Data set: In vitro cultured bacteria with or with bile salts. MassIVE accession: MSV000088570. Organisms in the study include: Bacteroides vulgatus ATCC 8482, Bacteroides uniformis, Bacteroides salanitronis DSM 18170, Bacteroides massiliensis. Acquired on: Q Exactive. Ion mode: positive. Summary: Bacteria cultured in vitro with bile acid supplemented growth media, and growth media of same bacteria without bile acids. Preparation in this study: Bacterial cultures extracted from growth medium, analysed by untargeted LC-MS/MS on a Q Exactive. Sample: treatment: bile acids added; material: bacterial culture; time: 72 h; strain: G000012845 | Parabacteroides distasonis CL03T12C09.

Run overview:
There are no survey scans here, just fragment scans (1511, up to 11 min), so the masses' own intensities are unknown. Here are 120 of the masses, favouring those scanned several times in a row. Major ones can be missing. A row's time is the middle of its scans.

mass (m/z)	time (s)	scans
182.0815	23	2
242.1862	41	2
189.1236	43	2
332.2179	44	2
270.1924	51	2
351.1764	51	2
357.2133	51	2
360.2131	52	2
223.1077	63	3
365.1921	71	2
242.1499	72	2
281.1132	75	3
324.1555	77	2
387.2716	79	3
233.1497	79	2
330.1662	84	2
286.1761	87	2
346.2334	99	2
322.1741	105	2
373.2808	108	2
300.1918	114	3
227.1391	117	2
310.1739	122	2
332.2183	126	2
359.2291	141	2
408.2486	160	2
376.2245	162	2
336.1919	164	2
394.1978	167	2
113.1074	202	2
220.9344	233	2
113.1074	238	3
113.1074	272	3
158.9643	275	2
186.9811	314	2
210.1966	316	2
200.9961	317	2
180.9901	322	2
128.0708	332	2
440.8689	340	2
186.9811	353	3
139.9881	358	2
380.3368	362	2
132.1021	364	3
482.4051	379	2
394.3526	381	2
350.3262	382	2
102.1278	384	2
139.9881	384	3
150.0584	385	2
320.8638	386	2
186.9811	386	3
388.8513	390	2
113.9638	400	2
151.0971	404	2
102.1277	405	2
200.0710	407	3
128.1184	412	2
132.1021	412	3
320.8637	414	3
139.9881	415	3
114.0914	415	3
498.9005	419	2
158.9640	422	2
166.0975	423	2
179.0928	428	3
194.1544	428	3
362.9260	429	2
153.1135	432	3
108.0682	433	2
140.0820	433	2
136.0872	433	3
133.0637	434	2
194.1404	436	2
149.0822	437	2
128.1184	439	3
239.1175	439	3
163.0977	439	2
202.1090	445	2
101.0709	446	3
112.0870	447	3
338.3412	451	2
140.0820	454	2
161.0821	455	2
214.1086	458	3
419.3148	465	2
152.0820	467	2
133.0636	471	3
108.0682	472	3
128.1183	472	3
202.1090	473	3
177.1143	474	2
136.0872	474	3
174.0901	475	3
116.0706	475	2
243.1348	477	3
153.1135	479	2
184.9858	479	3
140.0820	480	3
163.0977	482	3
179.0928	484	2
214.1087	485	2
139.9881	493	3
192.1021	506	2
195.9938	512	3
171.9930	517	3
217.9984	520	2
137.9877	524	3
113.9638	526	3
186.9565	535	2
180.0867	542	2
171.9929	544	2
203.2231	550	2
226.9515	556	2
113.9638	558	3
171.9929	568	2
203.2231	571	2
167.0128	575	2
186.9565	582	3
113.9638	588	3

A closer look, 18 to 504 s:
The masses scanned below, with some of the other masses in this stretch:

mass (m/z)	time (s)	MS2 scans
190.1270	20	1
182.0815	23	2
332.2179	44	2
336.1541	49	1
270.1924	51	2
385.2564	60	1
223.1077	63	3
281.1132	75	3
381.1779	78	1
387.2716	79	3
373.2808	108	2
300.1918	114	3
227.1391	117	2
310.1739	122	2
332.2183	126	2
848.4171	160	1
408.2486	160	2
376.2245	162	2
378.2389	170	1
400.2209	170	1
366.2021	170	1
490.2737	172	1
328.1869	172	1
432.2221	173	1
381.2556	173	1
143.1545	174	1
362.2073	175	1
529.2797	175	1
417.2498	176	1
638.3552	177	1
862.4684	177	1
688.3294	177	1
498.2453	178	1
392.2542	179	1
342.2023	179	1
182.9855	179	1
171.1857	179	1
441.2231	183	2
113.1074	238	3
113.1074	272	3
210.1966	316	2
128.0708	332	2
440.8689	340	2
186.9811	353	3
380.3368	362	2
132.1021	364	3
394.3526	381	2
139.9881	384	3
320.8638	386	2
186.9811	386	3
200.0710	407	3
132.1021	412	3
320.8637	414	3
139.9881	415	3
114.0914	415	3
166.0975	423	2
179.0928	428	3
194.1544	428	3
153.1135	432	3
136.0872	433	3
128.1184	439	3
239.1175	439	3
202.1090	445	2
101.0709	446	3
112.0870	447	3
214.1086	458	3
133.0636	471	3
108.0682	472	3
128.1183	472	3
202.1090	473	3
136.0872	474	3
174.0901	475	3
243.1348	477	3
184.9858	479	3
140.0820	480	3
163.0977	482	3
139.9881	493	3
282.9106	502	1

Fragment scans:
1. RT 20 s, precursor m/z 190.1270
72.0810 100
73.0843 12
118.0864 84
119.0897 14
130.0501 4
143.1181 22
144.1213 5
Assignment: Ion C9H20NOS+, likely [M+H]+ of C9H19NOS; structure open. Some main peaks are unassigned, so the spectrum may be mixed.

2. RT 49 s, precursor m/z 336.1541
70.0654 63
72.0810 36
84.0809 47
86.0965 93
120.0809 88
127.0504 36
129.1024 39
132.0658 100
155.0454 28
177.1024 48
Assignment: Ion formula probably C16H22N3O5+. A better scan would help confirm this.
Assigned peaks:
70.0654 C4H8N+
72.0810 C4H10N+
84.0809 C5H10N+
86.0965 C5H12N+
120.0809 C8H10N+
127.0504 C5H7N2O2+
129.1024 C6H13N2O+
132.0658 C5H10NO3+
155.0454 C6H7N2O3+
177.1024 C10H13N2O+
Candidates for C16H21N3O5 [M+H]+, with the chance of each:
NCC(=O)NC(Cc1ccccc1)C(=O)N1CC(O)CC1C(=O)O (in silico) 0.08
NC(Cc1ccccc1)C(=O)NCC(=O)N1CC(O)CC1C(=O)O (in silico) 0.05
other 0.87

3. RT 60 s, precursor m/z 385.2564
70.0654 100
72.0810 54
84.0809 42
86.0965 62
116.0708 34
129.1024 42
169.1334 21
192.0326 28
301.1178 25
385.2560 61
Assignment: Ion C17H33N6O4+, likely [M+H]+ of C17H32N6O4; structure open.
Assigned peaks:
70.0654 C4H8N+
72.0810 C4H10N+
84.0809 C5H10N+
86.0965 C5H12N+
116.0708 C5H10NO2+
129.1024 C6H13N2O+
169.1334 C9H17N2O+
385.2560 C17H33N6O4+ precursor

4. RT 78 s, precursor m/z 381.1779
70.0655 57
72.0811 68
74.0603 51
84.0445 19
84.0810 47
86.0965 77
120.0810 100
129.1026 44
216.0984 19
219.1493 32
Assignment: Low-mass fragments fit 129.1026 C6H13N2O+, 120.0810 C8H10N+, 86.0965 C5H12N+, 84.0810 C5H10N+, 84.0445 C4H6NO+, 74.0603 C3H8NO+, 72.0811 C4H10N+, 70.0655 C4H8N+. Possible markers: 120.0810 (phenylalanine immonium), 86.0965 (leucine or isoleucine immonium), 84.0810 (lysine or pipecolate immonium). No confident formula. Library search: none.

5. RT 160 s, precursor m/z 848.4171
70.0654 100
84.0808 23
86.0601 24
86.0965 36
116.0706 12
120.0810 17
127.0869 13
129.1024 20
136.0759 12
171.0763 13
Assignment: Low-mass fragments fit 171.0763 C7H11N2O3+, 136.0759 C8H10NO+, 129.1024 C6H13N2O+, 127.0869 C6H11N2O+, 120.0810 C8H10N+, 116.0706 C5H10NO2+, 86.0965 C5H12N+, 86.0601 C4H8NO+, 84.0808 C5H10N+, 70.0654 C4H8N+. Possible markers: 120.0810 (phenylalanine immonium), 86.0965 (leucine or isoleucine immonium), 84.0808 (lysine or pipecolate immonium). No confident formula. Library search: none.

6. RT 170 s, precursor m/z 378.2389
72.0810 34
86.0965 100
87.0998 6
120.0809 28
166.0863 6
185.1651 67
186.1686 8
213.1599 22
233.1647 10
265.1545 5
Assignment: Ion C20H32N3O4+, likely [M+H]+ of C20H31N3O4; structure open. Likely class: Polypeptides.
Assigned peaks:
72.0810 C4H10N+
86.0965 C5H12N+
120.0809 C8H10N+
166.0863 C9H12NO2+
185.1651 C10H21N2O+
213.1599 C11H21N2O2+
233.1647 C14H21N2O+
265.1545 C14H21N2O3+
Candidates for C20H31N3O4 [M+H]+, with the chance of each:
Val-Leu-Phe, CC(C)CC(NC(=O)C(N)C(C)C)C(=O)NC(Cc1ccccc1)C(=O)O 0.19
Val-Ile-Phe, CCC(C)C(NC(=O)C(N)C(C)C)C(=O)NC(Cc1ccccc1)C(=O)O 0.08
other 0.73

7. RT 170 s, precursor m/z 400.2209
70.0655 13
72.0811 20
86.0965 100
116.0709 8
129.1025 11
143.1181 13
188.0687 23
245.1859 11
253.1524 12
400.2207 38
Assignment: Comes out with scan 6, and the two masses fit one molecule, C20H31N3O4, as [M+H]+ there and [M+Na]+ here. So this ion is probably C20H31N3NaO4+.
Assigned peaks:
70.0655 C4H8N+
72.0811 C4H10N+
86.0965 C5H12N+
116.0709 C5H10NO2+
129.1025 C6H13N2O+
143.1181 C7H15N2O+
188.0687 C9H11NNaO2+
245.1859 C12H25N2O3+
253.1524 C11H22N2NaO3+
400.2207 C20H31N3NaO4+ precursor

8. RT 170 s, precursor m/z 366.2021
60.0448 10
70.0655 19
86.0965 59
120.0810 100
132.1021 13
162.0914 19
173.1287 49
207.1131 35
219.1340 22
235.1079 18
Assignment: Tentatively Leu-Ser-Phe, CC(C)CC(N)C(=O)NC(CO)C(=O)NC(Cc1ccccc1)C(=O)O or a related isomer (C18H27N3O5, [M+H]+). Likely class: Polypeptides.
Assigned peaks:
60.0448 C2H6NO+
70.0655 C4H8N+
86.0965 C5H12N+
120.0810 C8H10N+
132.1021 C6H14NO2+
162.0914 C10H12NO+
173.1287 C8H17N2O2+
207.1131 C11H15N2O2+
219.1340 C9H19N2O4+
235.1079 C12H15N2O3+

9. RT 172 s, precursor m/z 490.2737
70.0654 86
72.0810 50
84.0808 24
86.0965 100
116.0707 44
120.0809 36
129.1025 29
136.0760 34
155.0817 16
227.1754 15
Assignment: Ion formula probably C22H40N3O9+. A better scan would help confirm this.
Assigned peaks:
70.0654 C4H8N+
72.0810 C4H10N+
84.0808 C5H10N+
86.0965 C5H12N+
116.0707 C5H10NO2+
120.0809 C8H10N+
129.1025 C6H13N2O+
136.0760 C8H10NO+
155.0817 C7H11N2O2+
227.1754 C12H23N2O2+

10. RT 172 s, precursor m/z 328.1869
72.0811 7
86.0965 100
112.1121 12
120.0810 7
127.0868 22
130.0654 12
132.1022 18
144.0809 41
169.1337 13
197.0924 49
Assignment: Ion C15H26N3O5+, likely [M+H]+ of C15H25N3O5; structure open. A better scan would help confirm this.
Assigned peaks:
72.0811 C4H10N+
86.0965 C5H12N+
112.1121 C7H14N+
120.0810 C8H10N+
127.0868 C6H11N2O+
130.0654 C9H8N+
132.1022 C6H14NO2+
144.0809 C10H10N+
169.1337 C9H17N2O+
197.0924 C9H13N2O3+

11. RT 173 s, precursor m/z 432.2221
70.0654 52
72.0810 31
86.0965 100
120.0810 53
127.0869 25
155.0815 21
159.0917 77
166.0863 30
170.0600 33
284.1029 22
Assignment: Ion formula probably C21H30N5O5+. A better scan would help confirm this.
Assigned peaks:
70.0654 C4H8N+
72.0810 C4H10N+
86.0965 C5H12N+
120.0810 C8H10N+
127.0869 C6H11N2O+
155.0815 C7H11N2O2+
159.0917 C10H11N2+
166.0863 C9H12NO2+
170.0600 C11H8NO+
284.1029 C15H14N3O3+

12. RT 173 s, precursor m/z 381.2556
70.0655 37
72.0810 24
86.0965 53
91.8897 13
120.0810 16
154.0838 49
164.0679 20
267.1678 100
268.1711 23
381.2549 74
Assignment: Ion formula probably C18H35N3NaO4+. The selected precursor is its M+1 isotope peak.

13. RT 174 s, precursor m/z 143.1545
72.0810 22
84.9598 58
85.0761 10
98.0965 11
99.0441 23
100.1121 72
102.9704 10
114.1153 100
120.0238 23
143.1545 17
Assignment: Ion C8H19N2+, likely [M+H]+ of C8H18N2; structure open.
Assigned peaks:
72.0810 C4H10N+ (C4H9N lost)
85.0761 C4H9N2+ (C4H10 lost)
98.0965 C6H12N+ (C2H7N lost)
100.1121 C6H14N+ (C2H5N lost)
143.1545 C8H19N2+ precursor

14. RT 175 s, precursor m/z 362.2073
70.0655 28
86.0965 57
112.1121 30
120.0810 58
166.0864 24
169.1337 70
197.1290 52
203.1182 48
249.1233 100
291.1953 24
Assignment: Ion C19H28N3O4+, likely [M+H]+ of C19H27N3O4; structure open. A better scan would help confirm this.
Assigned peaks:
70.0655 C4H8N+
86.0965 C5H12N+
112.1121 C7H14N+
120.0810 C8H10N+
166.0864 C9H12NO2+
169.1337 C9H17N2O+
197.1290 C10H17N2O2+
203.1182 C12H15N2O+
249.1233 C13H17N2O3+
291.1953 C18H27O3+ (CHN3O lost)

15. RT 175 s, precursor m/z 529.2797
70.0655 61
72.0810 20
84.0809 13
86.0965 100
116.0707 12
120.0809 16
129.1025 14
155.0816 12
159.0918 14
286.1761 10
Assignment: Ion C23H41N6O6S+, likely [M+H]+ of C23H40N6O6S; structure open.
Assigned peaks:
70.0655 C4H8N+
72.0810 C4H10N+
84.0809 C5H10N+
86.0965 C5H12N+
116.0707 C5H10NO2+
120.0809 C8H10N+
129.1025 C6H13N2O+
155.0816 C7H11N2O2+
159.0918 C10H11N2+
286.1761 C13H24N3O4+
Candidates for C23H40N6O6S [M+H]+, with the chance of each:
CSCCC(NC(=O)C1CCCN1C(=O)C(CCCCN)NC(=O)CNC(=O)C1CCCN1)C(=O)O (in silico) 0.17
other 0.83

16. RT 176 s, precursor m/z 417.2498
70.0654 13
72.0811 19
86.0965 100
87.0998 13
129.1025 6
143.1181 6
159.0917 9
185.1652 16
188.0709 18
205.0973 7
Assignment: Tentatively CCC(C)C(N)C(=O)NC(C(=O)NC(Cc1c[nH]c2ccccc12)C(=O)O)C(C)C or a related isomer (C22H32N4O4, [M+H]+).
Assigned peaks:
70.0654 C4H8N+
72.0811 C4H10N+
86.0965 C5H12N+
129.1025 C6H13N2O+
143.1181 C7H15N2O+
159.0917 C10H11N2+
185.1652 C10H21N2O+
188.0709 C11H10NO2+
205.0973 C11H13N2O2+
Candidates for C22H32N4O4 [M+H]+, with the chance of each:
CCC(C)C(N)C(=O)NC(C(=O)NC(Cc1c[nH]c2ccccc12)C(=O)O)C(C)C 0.15
CCC(C)C(NC(=O)C(N)C(C)C)C(=O)NC(Cc1c[nH]c2ccccc12)C(=O)O 0.08
CC(C)CC(N)C(=O)NC(C(=O)NC(Cc1c[nH]c2ccccc12)C(=O)O)C(C)C 0.08
other 0.69

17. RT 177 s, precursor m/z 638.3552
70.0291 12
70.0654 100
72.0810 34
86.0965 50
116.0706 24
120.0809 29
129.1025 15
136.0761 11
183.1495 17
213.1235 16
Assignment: Ion formula probably C34H48N5O7+. The call may need more than this one scan.
Assigned peaks:
70.0291 C3H4NO+
70.0654 C4H8N+
72.0810 C4H10N+
86.0965 C5H12N+
116.0706 C5H10NO2+
120.0809 C8H10N+
129.1025 C6H13N2O+
136.0761 C8H10NO+
183.1495 C10H19N2O+
213.1235 C10H17N2O3+

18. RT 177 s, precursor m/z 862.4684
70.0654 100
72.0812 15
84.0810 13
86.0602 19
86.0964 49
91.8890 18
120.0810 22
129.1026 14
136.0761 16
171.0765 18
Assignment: Low-mass fragments fit 171.0765 C7H11N2O3+, 136.0761 C8H10NO+, 129.1026 C6H13N2O+, 120.0810 C8H10N+, 86.0964 C5H12N+, 86.0602 C4H8NO+, 84.0810 C5H10N+, 72.0812 C4H10N+, 70.0654 C4H8N+. Possible markers: 136.0761 (tyrosine immonium), 120.0810 (phenylalanine immonium), 86.0964 (leucine or isoleucine immonium). No confident formula. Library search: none.

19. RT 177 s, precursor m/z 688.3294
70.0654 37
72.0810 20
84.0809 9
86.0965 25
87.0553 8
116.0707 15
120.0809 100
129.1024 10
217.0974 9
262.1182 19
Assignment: Low-mass fragments fit 129.1024 C6H13N2O+, 120.0809 C8H10N+, 116.0707 C5H10NO2+, 87.0553 C3H7N2O+, 86.0965 C5H12N+, 84.0809 C5H10N+, 72.0810 C4H10N+, 70.0654 C4H8N+. Possible markers: 120.0809 (phenylalanine immonium), 86.0965 (leucine or isoleucine immonium), 70.0654 (proline immonium). No confident formula. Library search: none.

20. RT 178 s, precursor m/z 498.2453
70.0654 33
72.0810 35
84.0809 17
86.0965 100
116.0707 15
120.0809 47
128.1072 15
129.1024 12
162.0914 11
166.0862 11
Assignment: Ion C23H36N3O9+, likely [M+H]+ of C23H35N3O9; structure open. A better scan would help confirm this.
Assigned peaks:
70.0654 C4H8N+
72.0810 C4H10N+
84.0809 C5H10N+
86.0965 C5H12N+
116.0707 C5H10NO2+
120.0809 C8H10N+
128.1072 C7H14NO+
129.1024 C6H13N2O+
162.0914 C10H12NO+
166.0862 C9H12NO2+

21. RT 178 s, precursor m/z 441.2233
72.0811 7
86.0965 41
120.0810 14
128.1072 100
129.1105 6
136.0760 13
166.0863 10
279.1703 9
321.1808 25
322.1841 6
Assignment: Ion C21H33N2O8+, likely [M+H]+ of C21H32N2O8; structure open. Likely class: Carboxylic acids and derivatives.
Assigned peaks:
72.0811 C4H10N+
86.0965 C5H12N+
120.0810 C8H10N+
128.1072 C7H14NO+
136.0760 C8H10NO+
166.0863 C9H12NO2+
279.1703 C15H23N2O3+
321.1808 C17H25N2O4+
Candidates for C21H32N2O8 [M+H]+, with the chance of each:
CC(C)CC(NC1OC(CO)C(O)C(O)C1O)C(=O)NC(Cc1ccccc1)C(=O)O (in silico) 0.11
other 0.89

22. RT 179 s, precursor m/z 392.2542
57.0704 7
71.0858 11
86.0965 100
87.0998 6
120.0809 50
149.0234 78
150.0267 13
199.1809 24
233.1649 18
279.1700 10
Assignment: Ion C21H34N3O4+, likely [M+H]+ of C21H33N3O4; structure open.
Assigned peaks:
57.0704 C4H9+
71.0858 C5H11+
86.0965 C5H12N+
120.0809 C8H10N+
149.0234 C8H5O3+
199.1809 C11H23N2O+
233.1649 C14H21N2O+
279.1700 C15H23N2O3+
Candidates for C21H33N3O4 [M+H]+, with the chance of each:
Ile-Phe-Ile, CCC(C)C(N)C(=O)NC(Cc1ccccc1)C(=O)NC(C(=O)O)C(C)CC 0.09
Leu-Phe-Ile, CCC(C)C(NC(=O)C(Cc1ccccc1)NC(=O)C(N)CC(C)C)C(=O)O 0.07
Leu-Phe-Leu, CC(C)CC(N)C(=O)NC(Cc1ccccc1)C(=O)NC(CC(C)C)C(=O)O 0.05
Ile-Phe-Leu, CCC(C)C(N)C(=O)NC(Cc1ccccc1)C(=O)NC(CC(C)C)C(=O)O 0.03
other 0.76

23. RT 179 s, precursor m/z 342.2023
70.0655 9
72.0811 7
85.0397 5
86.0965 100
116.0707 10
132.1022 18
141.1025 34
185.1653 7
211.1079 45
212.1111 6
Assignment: Ion formula probably C16H28N3O5+.
Assigned peaks:
70.0655 C4H8N+
72.0811 C4H10N+
85.0397 C3H5N2O+
86.0965 C5H12N+
116.0707 C5H10NO2+
132.1022 C6H14NO2+
141.1025 C7H13N2O+
185.1653 C10H21N2O+
211.1079 C10H15N2O3+

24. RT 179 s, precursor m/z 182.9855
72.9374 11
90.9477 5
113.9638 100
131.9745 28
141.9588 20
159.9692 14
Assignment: Likely inorganic or metal-containing ion.

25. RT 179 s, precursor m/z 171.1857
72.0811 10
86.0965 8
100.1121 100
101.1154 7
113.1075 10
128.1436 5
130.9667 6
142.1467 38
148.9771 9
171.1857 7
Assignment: Ion C10H23N2+, likely [M+H]+ of C10H22N2; structure open.
Assigned peaks:
72.0811 C4H10N+ (C6H13N lost)
86.0965 C5H12N+ (C5H11N lost)
100.1121 C6H14N+ (C4H9N lost)
113.1075 C6H13N2+ (C4H10 lost)
128.1436 C8H18N+ (C2H5N lost)
171.1857 C10H23N2+ precursor
Candidates for C10H22N2 [M+H]+, with the chance of each:
N,N,N',N'-tetraethylethene-1,2-diamine, CCN(C=CN(CC)CC)CC 0.17
other 0.83

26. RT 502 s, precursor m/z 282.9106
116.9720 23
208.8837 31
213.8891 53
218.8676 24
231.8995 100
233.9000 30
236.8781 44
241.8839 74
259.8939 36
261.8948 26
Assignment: Likely inorganic or metal-containing ion.

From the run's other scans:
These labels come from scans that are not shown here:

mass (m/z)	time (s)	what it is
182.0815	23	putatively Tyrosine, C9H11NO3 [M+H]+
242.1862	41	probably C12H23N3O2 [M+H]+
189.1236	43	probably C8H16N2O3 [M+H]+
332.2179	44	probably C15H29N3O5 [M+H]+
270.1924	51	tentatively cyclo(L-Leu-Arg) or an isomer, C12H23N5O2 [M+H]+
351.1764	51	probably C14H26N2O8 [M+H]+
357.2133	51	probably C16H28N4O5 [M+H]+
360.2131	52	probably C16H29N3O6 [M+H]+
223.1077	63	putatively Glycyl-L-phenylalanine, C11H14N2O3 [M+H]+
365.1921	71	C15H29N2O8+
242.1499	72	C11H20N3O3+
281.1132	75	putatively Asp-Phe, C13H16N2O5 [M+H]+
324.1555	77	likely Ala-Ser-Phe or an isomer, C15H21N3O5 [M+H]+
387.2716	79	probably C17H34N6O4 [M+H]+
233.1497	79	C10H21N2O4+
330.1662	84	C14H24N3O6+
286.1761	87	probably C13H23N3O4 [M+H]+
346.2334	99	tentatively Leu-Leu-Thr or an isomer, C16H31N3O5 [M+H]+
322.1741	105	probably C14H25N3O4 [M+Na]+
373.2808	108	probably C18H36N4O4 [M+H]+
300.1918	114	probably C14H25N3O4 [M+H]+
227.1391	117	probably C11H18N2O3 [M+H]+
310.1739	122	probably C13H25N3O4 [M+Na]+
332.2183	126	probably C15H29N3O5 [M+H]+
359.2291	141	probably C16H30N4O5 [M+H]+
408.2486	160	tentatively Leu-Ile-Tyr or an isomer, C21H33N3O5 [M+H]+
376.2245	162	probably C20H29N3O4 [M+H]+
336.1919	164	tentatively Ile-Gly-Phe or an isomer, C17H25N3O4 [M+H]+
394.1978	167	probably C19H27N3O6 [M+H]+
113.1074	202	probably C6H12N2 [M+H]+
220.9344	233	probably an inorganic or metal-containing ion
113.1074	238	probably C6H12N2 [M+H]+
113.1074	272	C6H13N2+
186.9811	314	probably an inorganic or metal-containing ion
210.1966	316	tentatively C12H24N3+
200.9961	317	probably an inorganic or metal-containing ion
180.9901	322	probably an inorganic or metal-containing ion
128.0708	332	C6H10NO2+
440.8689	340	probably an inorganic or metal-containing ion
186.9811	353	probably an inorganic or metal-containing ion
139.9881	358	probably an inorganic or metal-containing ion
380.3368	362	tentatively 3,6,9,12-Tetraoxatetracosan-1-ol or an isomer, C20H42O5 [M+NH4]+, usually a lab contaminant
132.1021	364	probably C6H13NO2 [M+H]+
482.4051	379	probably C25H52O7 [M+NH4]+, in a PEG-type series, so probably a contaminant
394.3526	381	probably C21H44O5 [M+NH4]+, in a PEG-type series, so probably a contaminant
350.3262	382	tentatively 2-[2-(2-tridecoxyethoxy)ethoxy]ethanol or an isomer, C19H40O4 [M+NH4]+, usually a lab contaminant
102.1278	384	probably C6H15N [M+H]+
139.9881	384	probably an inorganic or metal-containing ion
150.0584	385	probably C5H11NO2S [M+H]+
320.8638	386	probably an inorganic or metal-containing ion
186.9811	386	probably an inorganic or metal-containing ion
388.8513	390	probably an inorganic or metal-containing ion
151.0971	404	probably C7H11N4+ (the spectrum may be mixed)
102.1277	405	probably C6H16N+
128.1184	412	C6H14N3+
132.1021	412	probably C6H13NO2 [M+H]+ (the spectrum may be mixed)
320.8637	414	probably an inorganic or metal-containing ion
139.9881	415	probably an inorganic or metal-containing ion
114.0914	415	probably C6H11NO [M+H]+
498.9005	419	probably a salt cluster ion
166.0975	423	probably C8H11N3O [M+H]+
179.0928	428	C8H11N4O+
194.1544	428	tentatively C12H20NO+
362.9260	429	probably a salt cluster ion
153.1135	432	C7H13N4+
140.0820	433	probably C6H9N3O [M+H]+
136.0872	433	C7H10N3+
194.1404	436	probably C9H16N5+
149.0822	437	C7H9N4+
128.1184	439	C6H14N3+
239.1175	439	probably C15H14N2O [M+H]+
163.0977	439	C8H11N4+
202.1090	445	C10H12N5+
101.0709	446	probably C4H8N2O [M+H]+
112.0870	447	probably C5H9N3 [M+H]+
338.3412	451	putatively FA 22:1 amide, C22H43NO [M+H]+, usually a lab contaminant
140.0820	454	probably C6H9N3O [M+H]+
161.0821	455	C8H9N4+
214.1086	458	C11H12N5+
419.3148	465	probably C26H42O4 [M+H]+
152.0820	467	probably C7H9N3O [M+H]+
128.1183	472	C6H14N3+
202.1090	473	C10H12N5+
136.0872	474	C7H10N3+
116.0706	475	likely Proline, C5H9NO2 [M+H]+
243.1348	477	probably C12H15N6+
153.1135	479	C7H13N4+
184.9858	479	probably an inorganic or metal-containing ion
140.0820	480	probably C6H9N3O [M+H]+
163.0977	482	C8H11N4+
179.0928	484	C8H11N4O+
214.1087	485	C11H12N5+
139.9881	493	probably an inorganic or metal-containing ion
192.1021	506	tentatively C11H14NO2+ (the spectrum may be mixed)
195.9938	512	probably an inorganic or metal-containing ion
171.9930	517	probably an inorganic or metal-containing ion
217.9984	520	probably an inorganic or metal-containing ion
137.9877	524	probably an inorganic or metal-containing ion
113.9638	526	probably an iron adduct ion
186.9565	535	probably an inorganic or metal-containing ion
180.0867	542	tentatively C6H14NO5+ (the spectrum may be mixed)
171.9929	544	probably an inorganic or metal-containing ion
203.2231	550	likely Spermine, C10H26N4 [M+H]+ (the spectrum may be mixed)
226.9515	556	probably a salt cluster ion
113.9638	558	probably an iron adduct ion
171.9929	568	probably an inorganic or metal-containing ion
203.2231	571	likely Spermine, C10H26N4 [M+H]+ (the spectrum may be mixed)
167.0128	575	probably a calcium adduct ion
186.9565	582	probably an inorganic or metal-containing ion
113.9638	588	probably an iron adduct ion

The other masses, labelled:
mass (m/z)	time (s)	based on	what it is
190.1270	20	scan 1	probably C9H19NOS [M+H]+ (the spectrum may be mixed)
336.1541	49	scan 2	tentatively C16H22N3O5+
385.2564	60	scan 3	probably C17H32N6O4 [M+H]+
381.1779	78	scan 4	unlabelled
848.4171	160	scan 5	unlabelled
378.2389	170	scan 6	probably C20H31N3O4 [M+H]+
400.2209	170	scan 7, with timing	probably [M+Na]+ of the molecule that gives 378.2389 (C20H31N3O4)
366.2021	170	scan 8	tentatively Leu-Ser-Phe or an isomer, C18H27N3O5 [M+H]+
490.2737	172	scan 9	tentatively C22H40N3O9+
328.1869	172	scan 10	probably C15H25N3O5 [M+H]+
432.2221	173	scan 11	tentatively C21H30N5O5+
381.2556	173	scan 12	perhaps an isotope peak of C18H35N3NaO4+
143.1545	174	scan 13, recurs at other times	probably C8H18N2 [M+H]+ (perhaps background, or a peak's tail)
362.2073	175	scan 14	probably C19H27N3O4 [M+H]+
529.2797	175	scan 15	probably C23H40N6O6S [M+H]+
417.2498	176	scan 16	tentatively CCC(C)C(N)C(=O)NC(C(=O)NC(Cc1c[nH]c2ccccc12)C(=O)O)C(C)C or an isomer, C22H32N4O4 [M+H]+
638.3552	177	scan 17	tentatively C34H48N5O7+
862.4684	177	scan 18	unlabelled
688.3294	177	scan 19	unlabelled
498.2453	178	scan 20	probably C23H35N3O9 [M+H]+
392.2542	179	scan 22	probably C21H33N3O4 [M+H]+
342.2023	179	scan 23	tentatively C16H28N3O5+
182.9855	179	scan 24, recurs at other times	probably an inorganic or metal-containing ion (perhaps background, or a peak's tail)
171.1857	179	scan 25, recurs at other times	probably C10H22N2 [M+H]+ (perhaps background, or a peak's tail)
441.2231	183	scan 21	probably C21H32N2O8 [M+H]+
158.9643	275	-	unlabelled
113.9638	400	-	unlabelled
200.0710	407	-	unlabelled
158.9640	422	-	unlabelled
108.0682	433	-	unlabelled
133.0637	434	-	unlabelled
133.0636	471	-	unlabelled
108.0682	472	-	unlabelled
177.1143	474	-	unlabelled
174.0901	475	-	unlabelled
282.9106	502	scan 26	probably an inorganic or metal-containing ion

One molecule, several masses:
- At 170 s, 2 masses probably come from one molecule, C20H31N3O4: 378.2389 [M+H]+ and 400.2209 [M+Na]+.